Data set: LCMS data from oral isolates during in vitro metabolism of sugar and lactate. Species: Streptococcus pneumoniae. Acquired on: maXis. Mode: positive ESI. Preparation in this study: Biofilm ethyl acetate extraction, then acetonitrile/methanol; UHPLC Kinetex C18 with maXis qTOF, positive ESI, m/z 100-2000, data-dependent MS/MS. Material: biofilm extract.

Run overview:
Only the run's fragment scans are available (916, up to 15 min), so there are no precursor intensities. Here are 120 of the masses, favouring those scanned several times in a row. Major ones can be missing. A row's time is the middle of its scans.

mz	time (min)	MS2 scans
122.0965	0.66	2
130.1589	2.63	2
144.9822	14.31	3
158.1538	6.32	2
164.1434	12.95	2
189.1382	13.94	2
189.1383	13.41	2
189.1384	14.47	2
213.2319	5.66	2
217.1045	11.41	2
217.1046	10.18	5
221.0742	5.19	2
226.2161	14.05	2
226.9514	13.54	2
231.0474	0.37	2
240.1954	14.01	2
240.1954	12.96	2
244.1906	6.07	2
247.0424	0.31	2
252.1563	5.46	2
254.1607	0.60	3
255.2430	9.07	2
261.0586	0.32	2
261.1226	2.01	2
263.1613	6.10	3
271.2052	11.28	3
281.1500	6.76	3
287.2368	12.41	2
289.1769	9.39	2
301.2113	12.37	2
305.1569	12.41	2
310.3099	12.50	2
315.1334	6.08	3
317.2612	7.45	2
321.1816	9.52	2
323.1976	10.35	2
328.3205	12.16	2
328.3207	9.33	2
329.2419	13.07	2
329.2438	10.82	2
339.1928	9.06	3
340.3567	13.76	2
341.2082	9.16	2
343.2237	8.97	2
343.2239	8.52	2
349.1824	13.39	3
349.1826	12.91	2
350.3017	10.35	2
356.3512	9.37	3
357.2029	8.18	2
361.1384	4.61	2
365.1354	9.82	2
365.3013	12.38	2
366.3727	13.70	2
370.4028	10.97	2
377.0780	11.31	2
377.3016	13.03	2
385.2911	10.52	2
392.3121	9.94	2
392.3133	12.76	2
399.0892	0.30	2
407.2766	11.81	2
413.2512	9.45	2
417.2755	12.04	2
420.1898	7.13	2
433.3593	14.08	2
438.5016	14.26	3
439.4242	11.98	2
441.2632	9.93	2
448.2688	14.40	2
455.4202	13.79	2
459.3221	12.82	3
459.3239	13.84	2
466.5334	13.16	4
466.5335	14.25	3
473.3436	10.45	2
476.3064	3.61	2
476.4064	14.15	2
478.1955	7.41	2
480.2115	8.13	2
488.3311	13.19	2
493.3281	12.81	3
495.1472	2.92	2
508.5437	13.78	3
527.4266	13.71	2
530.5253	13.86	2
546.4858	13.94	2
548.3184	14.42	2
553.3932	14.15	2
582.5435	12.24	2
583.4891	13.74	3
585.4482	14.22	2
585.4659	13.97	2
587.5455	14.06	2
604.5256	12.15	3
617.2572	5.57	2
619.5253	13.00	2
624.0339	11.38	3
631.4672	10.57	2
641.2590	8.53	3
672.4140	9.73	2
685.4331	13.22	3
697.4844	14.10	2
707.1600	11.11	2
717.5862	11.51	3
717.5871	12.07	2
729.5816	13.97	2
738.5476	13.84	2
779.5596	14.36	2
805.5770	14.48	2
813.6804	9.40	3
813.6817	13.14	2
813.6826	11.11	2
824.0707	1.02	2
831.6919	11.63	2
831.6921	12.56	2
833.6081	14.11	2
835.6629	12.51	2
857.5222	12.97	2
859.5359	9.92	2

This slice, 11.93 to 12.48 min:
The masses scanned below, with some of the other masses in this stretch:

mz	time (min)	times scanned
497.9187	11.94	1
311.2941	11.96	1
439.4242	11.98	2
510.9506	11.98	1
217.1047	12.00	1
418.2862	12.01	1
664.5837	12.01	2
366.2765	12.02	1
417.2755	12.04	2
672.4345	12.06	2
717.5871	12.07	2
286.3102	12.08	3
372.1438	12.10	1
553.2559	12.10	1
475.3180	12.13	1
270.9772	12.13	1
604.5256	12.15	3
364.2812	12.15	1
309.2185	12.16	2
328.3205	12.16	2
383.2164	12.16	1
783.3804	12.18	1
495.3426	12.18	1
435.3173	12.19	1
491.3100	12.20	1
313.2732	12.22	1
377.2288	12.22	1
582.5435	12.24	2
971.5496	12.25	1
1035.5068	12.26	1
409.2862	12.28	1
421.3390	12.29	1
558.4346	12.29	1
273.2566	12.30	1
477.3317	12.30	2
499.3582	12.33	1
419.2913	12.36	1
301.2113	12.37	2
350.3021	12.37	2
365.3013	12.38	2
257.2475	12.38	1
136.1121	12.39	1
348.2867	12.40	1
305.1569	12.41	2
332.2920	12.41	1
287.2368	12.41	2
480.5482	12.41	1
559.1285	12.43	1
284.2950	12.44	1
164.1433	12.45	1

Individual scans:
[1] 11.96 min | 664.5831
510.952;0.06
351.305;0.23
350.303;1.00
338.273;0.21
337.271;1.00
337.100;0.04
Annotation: A weak lead: Cer 39:0;O4, C39H79NO5, [M+Na]+. Confidence 0.50.

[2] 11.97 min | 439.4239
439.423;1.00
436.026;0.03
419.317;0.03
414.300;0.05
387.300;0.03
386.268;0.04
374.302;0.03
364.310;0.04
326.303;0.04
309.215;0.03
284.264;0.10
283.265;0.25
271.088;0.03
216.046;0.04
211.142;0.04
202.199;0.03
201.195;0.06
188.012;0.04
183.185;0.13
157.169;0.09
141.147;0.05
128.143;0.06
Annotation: Fragments with one fitting formula: 157.169 C9H21N2+, 128.143 C8H18N+.

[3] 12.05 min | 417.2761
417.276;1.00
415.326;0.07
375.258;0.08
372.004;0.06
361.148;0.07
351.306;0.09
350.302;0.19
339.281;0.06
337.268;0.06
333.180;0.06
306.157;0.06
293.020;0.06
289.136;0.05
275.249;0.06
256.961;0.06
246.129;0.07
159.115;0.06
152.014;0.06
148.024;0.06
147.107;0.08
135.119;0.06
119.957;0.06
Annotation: No annotation.

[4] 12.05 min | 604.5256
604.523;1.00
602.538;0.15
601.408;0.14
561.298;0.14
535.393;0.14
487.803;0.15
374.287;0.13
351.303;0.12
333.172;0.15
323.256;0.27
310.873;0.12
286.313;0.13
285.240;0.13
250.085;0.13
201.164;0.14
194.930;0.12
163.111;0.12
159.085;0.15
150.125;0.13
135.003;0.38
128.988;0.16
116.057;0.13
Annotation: Tentative composition C36H71NNaO4+. This ion alone may not settle the call. Some main peaks are unassigned, so the spectrum may be mixed.

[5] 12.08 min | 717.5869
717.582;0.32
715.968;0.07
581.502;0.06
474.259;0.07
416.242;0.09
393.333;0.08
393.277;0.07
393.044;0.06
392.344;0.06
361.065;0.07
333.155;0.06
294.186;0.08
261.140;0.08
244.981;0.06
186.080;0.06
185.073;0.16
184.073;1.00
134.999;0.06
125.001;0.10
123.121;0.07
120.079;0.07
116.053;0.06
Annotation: Tentative composition C40H82N2O6P+. Confidence 0.58.
Annotated peaks: 120.079: C8H10N+ | 184.073: C5H15NO4P+ | 294.186: C20H24NO+ | 717.582: C40H82N2O6P+ precursor

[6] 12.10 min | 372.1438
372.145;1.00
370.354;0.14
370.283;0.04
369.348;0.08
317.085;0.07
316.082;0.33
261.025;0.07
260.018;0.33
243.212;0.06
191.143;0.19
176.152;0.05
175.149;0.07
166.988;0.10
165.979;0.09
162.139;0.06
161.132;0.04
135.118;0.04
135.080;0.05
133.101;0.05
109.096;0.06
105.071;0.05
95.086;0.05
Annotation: Mass differences fit C4H8 to 316.082. Fragments with one fitting formula: 135.118 C10H15+, 95.086 C7H11+.

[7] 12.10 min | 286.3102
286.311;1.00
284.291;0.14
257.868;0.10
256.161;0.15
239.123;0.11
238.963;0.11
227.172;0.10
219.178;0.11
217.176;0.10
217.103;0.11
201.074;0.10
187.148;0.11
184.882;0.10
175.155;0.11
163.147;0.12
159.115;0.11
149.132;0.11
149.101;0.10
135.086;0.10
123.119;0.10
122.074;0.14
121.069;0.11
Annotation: Tentative composition C18H40NO+. This scan alone may not settle the call. Some main peaks are unassigned, so the spectrum may be mixed.

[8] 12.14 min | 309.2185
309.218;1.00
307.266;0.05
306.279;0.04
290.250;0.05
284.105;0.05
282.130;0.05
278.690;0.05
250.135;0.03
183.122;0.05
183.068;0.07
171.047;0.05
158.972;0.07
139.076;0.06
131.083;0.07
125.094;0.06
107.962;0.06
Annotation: Ion formula C20H30NaO+; adduct and structure open. This ion alone may not settle the call.

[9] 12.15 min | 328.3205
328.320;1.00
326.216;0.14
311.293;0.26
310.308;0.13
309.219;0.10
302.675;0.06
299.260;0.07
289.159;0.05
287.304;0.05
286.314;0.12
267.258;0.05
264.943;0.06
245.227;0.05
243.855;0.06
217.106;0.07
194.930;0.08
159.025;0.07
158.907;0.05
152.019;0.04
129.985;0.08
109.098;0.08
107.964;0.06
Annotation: Ion formula C20H42NO2+; adduct and structure open.

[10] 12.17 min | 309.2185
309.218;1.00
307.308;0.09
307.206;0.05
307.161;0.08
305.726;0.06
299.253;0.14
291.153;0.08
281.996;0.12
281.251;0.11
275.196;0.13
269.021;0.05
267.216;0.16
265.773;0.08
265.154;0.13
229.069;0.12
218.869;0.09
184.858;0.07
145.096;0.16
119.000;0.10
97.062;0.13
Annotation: Tentative composition C20H30NaO+. This ion alone may not settle the call.

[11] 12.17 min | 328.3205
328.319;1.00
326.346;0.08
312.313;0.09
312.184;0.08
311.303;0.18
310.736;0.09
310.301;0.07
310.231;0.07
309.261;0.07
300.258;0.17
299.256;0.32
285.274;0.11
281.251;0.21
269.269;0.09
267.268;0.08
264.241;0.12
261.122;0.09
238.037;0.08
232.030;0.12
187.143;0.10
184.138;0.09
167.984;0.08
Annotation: Tentative composition C20H42NO2+. This scan alone may not settle the call.

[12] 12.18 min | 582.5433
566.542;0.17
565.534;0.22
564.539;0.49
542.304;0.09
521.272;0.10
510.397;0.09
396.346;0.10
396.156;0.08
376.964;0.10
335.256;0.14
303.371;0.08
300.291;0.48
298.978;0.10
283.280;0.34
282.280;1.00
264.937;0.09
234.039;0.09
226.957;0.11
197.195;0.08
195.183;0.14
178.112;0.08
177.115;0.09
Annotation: Probably Cer 36:1;O3, C36H71NO4, as [M+H]+. Confidence 0.75.
Annotated peaks: 282.280: C18H36NO+ | 300.291: C18H38NO2+ | 396.346: C24H46NO3+ | 564.539: C36H70NO3+

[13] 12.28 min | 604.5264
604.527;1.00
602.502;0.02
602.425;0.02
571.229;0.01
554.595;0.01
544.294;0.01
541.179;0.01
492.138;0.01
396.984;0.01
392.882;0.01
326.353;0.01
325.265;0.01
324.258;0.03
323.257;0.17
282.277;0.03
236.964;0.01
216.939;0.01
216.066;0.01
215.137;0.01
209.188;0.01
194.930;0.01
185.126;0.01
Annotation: A weak lead: Cer 36:1;O3, C36H71NO4, [M+Na]+. This ion alone may not settle the call. Confidence 0.66.
Annotated peaks: 282.277: C18H36NO+ | 604.527: C36H71NNaO4+ precursor

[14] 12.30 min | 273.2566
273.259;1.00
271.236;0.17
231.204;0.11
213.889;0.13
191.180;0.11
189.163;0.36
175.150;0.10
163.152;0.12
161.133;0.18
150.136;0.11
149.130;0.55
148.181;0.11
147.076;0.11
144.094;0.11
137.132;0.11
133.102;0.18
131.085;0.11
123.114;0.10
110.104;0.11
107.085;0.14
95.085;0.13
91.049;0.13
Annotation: Tentative composition C20H33+.

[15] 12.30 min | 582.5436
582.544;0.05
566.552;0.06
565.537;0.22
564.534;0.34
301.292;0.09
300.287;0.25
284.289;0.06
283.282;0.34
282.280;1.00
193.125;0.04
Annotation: C36H72NO4+; most likely C36H71NO4 as [M+H]+. No structure assigned. Confidence 0.93.
Annotated peaks: 282.280: C18H36NO+ | 300.287: C18H38NO2+ | 564.534: C36H70NO3+ | 582.544: C36H72NO4+ precursor

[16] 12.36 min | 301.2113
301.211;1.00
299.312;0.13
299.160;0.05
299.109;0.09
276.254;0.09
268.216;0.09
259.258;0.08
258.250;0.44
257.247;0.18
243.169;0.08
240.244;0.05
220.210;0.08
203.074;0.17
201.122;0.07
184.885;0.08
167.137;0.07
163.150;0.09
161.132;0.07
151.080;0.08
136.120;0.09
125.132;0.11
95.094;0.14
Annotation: Fragments with one fitting formula: 163.150 C12H19+, 125.132 C9H17+.

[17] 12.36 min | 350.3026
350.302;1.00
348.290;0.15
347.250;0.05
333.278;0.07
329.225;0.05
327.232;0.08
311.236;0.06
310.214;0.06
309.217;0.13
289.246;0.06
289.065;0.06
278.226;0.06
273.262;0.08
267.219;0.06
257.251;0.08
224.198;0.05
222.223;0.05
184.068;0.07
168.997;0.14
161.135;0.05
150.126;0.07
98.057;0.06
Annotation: Tentative composition C22H40NO2+. This scan alone may not settle the call.

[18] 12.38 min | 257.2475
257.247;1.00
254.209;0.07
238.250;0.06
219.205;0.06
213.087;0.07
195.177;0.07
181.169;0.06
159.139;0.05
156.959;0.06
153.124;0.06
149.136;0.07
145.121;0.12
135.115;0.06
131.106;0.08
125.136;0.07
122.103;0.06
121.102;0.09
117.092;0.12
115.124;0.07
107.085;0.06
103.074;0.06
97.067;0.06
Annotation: Tentative composition C16H33O2+.

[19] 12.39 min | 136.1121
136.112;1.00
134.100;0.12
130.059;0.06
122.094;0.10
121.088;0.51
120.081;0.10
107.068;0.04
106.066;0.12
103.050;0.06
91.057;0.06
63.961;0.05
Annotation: Ion formula C9H14N+; adduct and structure open. This scan alone may not settle the call. Confidence 0.98.
Annotated peaks: 106.066: C7H8N+ | 120.081: C8H10N+ | 136.112: C9H14N+ precursor

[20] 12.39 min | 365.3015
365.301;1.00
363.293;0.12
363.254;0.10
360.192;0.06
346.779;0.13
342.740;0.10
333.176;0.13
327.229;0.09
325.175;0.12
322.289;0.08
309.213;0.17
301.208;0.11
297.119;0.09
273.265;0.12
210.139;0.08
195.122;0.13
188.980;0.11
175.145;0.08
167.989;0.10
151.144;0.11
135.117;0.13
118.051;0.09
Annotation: Ion formula C21H42NaO3+; adduct and structure open. This ion alone may not settle the call.

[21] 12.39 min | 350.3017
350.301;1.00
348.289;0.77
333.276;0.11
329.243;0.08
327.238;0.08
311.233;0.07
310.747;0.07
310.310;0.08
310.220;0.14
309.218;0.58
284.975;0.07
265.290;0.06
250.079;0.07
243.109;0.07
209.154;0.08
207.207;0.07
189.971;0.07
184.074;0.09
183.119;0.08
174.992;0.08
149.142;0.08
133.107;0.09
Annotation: Tentative composition C20H41NNaO2+. This ion alone may not settle the call.

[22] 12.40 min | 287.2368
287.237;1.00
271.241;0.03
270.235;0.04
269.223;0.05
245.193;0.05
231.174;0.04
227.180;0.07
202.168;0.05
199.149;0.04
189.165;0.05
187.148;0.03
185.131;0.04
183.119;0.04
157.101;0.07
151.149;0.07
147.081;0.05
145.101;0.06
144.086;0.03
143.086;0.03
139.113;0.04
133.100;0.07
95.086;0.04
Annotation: Tentative composition C20H31O+. Confidence 0.88.
Annotated peaks: 95.086: C7H11+ | 133.100: C10H13+ | 139.113: C9H15O+ | 143.086: C11H11+ | 145.101: C11H13+ | 147.081: C10H11O+ | 151.149: C11H19+ | 157.101: C12H13+ | 185.131: C14H17+ | 187.148: C14H19+ | 189.165: C14H21+ | 199.149: C15H19+ | 227.180: C17H23+ | 231.174: C16H23O+ | 269.223: C20H29+ | 287.237: C20H31O+ precursor

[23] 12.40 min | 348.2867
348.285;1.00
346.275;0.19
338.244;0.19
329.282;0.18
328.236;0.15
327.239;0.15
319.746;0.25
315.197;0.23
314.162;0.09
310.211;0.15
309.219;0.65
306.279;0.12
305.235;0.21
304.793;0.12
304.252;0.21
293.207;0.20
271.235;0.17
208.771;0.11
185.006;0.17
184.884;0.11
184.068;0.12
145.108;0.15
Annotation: Tentative composition C20H39NNaO2+. This ion alone may not settle the call. Some main peaks are unassigned, so the spectrum may be mixed.

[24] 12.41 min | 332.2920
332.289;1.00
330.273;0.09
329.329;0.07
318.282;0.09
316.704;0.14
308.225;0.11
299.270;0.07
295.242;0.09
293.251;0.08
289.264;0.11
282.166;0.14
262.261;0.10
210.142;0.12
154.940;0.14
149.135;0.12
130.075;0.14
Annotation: Tentative composition C20H39NNaO+. This ion alone may not settle the call.

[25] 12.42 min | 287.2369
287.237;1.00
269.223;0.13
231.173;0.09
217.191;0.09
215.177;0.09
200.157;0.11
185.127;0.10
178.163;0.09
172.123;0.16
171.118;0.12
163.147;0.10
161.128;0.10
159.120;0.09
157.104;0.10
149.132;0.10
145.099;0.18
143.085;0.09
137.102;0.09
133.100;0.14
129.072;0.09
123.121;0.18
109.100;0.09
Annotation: Tentative composition C20H31O+.

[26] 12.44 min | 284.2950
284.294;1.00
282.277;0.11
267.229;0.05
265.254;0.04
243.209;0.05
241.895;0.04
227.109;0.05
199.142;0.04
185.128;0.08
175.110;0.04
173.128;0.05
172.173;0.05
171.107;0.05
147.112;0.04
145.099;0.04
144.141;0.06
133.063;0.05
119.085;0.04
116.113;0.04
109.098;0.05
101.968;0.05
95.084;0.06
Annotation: Tentative composition C18H38NO+.

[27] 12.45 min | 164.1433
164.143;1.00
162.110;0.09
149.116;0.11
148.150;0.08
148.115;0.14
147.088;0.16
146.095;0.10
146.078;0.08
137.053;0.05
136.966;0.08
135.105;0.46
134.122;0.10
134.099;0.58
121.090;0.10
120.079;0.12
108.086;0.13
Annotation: Ion formula C11H18N+; adduct and structure open. This scan alone may not settle the call.

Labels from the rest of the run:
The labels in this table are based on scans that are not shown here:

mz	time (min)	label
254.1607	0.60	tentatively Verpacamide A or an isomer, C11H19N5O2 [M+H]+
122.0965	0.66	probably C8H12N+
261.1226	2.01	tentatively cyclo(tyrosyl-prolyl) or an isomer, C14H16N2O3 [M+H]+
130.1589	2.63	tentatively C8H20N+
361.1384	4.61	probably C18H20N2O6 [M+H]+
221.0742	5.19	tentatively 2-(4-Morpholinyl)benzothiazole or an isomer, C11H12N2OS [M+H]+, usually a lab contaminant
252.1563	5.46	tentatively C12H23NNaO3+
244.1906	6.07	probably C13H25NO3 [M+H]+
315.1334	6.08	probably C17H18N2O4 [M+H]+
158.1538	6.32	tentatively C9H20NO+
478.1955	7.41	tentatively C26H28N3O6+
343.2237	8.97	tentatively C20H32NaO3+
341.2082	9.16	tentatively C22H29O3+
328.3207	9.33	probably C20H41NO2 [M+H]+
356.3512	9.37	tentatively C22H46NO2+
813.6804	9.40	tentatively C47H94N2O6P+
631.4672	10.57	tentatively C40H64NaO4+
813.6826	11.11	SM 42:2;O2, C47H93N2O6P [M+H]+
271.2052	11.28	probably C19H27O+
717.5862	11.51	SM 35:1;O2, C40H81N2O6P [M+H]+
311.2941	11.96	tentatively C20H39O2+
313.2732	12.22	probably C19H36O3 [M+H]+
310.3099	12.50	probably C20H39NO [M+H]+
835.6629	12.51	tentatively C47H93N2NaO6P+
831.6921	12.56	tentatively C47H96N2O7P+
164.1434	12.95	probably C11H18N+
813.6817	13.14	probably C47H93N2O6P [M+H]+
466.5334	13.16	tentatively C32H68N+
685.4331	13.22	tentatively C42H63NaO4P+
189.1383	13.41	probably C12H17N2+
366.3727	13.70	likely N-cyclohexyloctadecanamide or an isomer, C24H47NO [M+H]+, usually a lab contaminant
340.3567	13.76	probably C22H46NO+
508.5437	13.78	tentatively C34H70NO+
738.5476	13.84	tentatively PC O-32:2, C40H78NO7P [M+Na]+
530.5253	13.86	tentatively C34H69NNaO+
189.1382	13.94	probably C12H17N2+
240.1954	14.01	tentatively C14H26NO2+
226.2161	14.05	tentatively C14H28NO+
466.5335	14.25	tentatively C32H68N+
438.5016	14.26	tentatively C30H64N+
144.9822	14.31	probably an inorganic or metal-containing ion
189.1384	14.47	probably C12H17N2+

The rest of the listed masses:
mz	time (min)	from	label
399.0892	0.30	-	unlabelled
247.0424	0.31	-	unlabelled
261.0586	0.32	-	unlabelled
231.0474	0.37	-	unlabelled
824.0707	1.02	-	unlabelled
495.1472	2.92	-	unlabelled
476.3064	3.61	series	likely a PEG-type polymer or detergent, in a series 44.026 Da apart in neutral mass
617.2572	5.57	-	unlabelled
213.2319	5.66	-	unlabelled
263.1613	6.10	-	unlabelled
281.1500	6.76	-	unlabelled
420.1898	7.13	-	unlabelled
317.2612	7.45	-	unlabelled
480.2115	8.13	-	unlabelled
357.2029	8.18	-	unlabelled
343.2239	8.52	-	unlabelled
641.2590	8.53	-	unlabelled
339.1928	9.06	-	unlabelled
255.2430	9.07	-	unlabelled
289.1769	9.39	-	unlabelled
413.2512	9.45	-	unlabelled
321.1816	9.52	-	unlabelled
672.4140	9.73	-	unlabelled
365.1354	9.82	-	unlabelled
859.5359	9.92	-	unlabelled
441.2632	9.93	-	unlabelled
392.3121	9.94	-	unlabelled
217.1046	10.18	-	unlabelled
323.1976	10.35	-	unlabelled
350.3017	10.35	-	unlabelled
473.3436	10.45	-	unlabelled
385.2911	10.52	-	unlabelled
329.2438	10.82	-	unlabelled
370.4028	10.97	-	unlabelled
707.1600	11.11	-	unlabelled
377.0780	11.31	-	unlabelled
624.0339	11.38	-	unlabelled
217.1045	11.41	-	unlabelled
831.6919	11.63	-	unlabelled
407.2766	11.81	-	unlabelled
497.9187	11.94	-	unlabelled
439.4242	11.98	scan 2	unlabelled
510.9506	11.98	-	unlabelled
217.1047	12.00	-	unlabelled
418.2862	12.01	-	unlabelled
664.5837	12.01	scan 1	tentatively Cer 39:0;O4, C39H79NO5 [M+Na]+
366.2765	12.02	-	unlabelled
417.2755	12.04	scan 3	unlabelled
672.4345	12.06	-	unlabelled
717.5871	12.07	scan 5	tentatively C40H82N2O6P+
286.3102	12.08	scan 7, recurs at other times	tentatively C18H40NO+ (the spectrum may be mixed) (perhaps background, or a peak's tail)
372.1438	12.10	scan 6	unlabelled
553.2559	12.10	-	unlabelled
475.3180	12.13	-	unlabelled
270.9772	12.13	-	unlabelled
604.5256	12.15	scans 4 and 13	tentatively Cer 36:1;O3, C36H71NO4 [M+Na]+
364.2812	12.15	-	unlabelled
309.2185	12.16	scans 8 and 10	probably C20H30NaO+
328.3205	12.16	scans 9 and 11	probably C20H42NO2+
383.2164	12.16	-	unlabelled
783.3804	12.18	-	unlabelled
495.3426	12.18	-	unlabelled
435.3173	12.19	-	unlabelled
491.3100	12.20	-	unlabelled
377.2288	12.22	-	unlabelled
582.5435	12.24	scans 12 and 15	likely Cer 36:1;O3, C36H71NO4 [M+H]+
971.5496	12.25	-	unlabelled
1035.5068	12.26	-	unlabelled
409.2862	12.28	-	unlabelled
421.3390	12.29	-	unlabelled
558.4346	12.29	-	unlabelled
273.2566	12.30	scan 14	tentatively C20H33+
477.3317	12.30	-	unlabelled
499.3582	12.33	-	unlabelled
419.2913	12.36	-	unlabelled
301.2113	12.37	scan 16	unlabelled
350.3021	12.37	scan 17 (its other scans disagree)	tentatively C22H40NO2+
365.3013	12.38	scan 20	probably C21H42NaO3+
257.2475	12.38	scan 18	tentatively C16H33O2+
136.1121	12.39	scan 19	probably C9H14N+
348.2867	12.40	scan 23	tentatively C20H39NNaO2+ (the spectrum may be mixed)
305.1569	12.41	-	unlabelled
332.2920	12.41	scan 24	tentatively C20H39NNaO+
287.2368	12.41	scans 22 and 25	tentatively C20H31O+
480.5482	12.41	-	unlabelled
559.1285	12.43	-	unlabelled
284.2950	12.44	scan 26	tentatively C18H38NO+
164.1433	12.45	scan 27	probably C11H18N+
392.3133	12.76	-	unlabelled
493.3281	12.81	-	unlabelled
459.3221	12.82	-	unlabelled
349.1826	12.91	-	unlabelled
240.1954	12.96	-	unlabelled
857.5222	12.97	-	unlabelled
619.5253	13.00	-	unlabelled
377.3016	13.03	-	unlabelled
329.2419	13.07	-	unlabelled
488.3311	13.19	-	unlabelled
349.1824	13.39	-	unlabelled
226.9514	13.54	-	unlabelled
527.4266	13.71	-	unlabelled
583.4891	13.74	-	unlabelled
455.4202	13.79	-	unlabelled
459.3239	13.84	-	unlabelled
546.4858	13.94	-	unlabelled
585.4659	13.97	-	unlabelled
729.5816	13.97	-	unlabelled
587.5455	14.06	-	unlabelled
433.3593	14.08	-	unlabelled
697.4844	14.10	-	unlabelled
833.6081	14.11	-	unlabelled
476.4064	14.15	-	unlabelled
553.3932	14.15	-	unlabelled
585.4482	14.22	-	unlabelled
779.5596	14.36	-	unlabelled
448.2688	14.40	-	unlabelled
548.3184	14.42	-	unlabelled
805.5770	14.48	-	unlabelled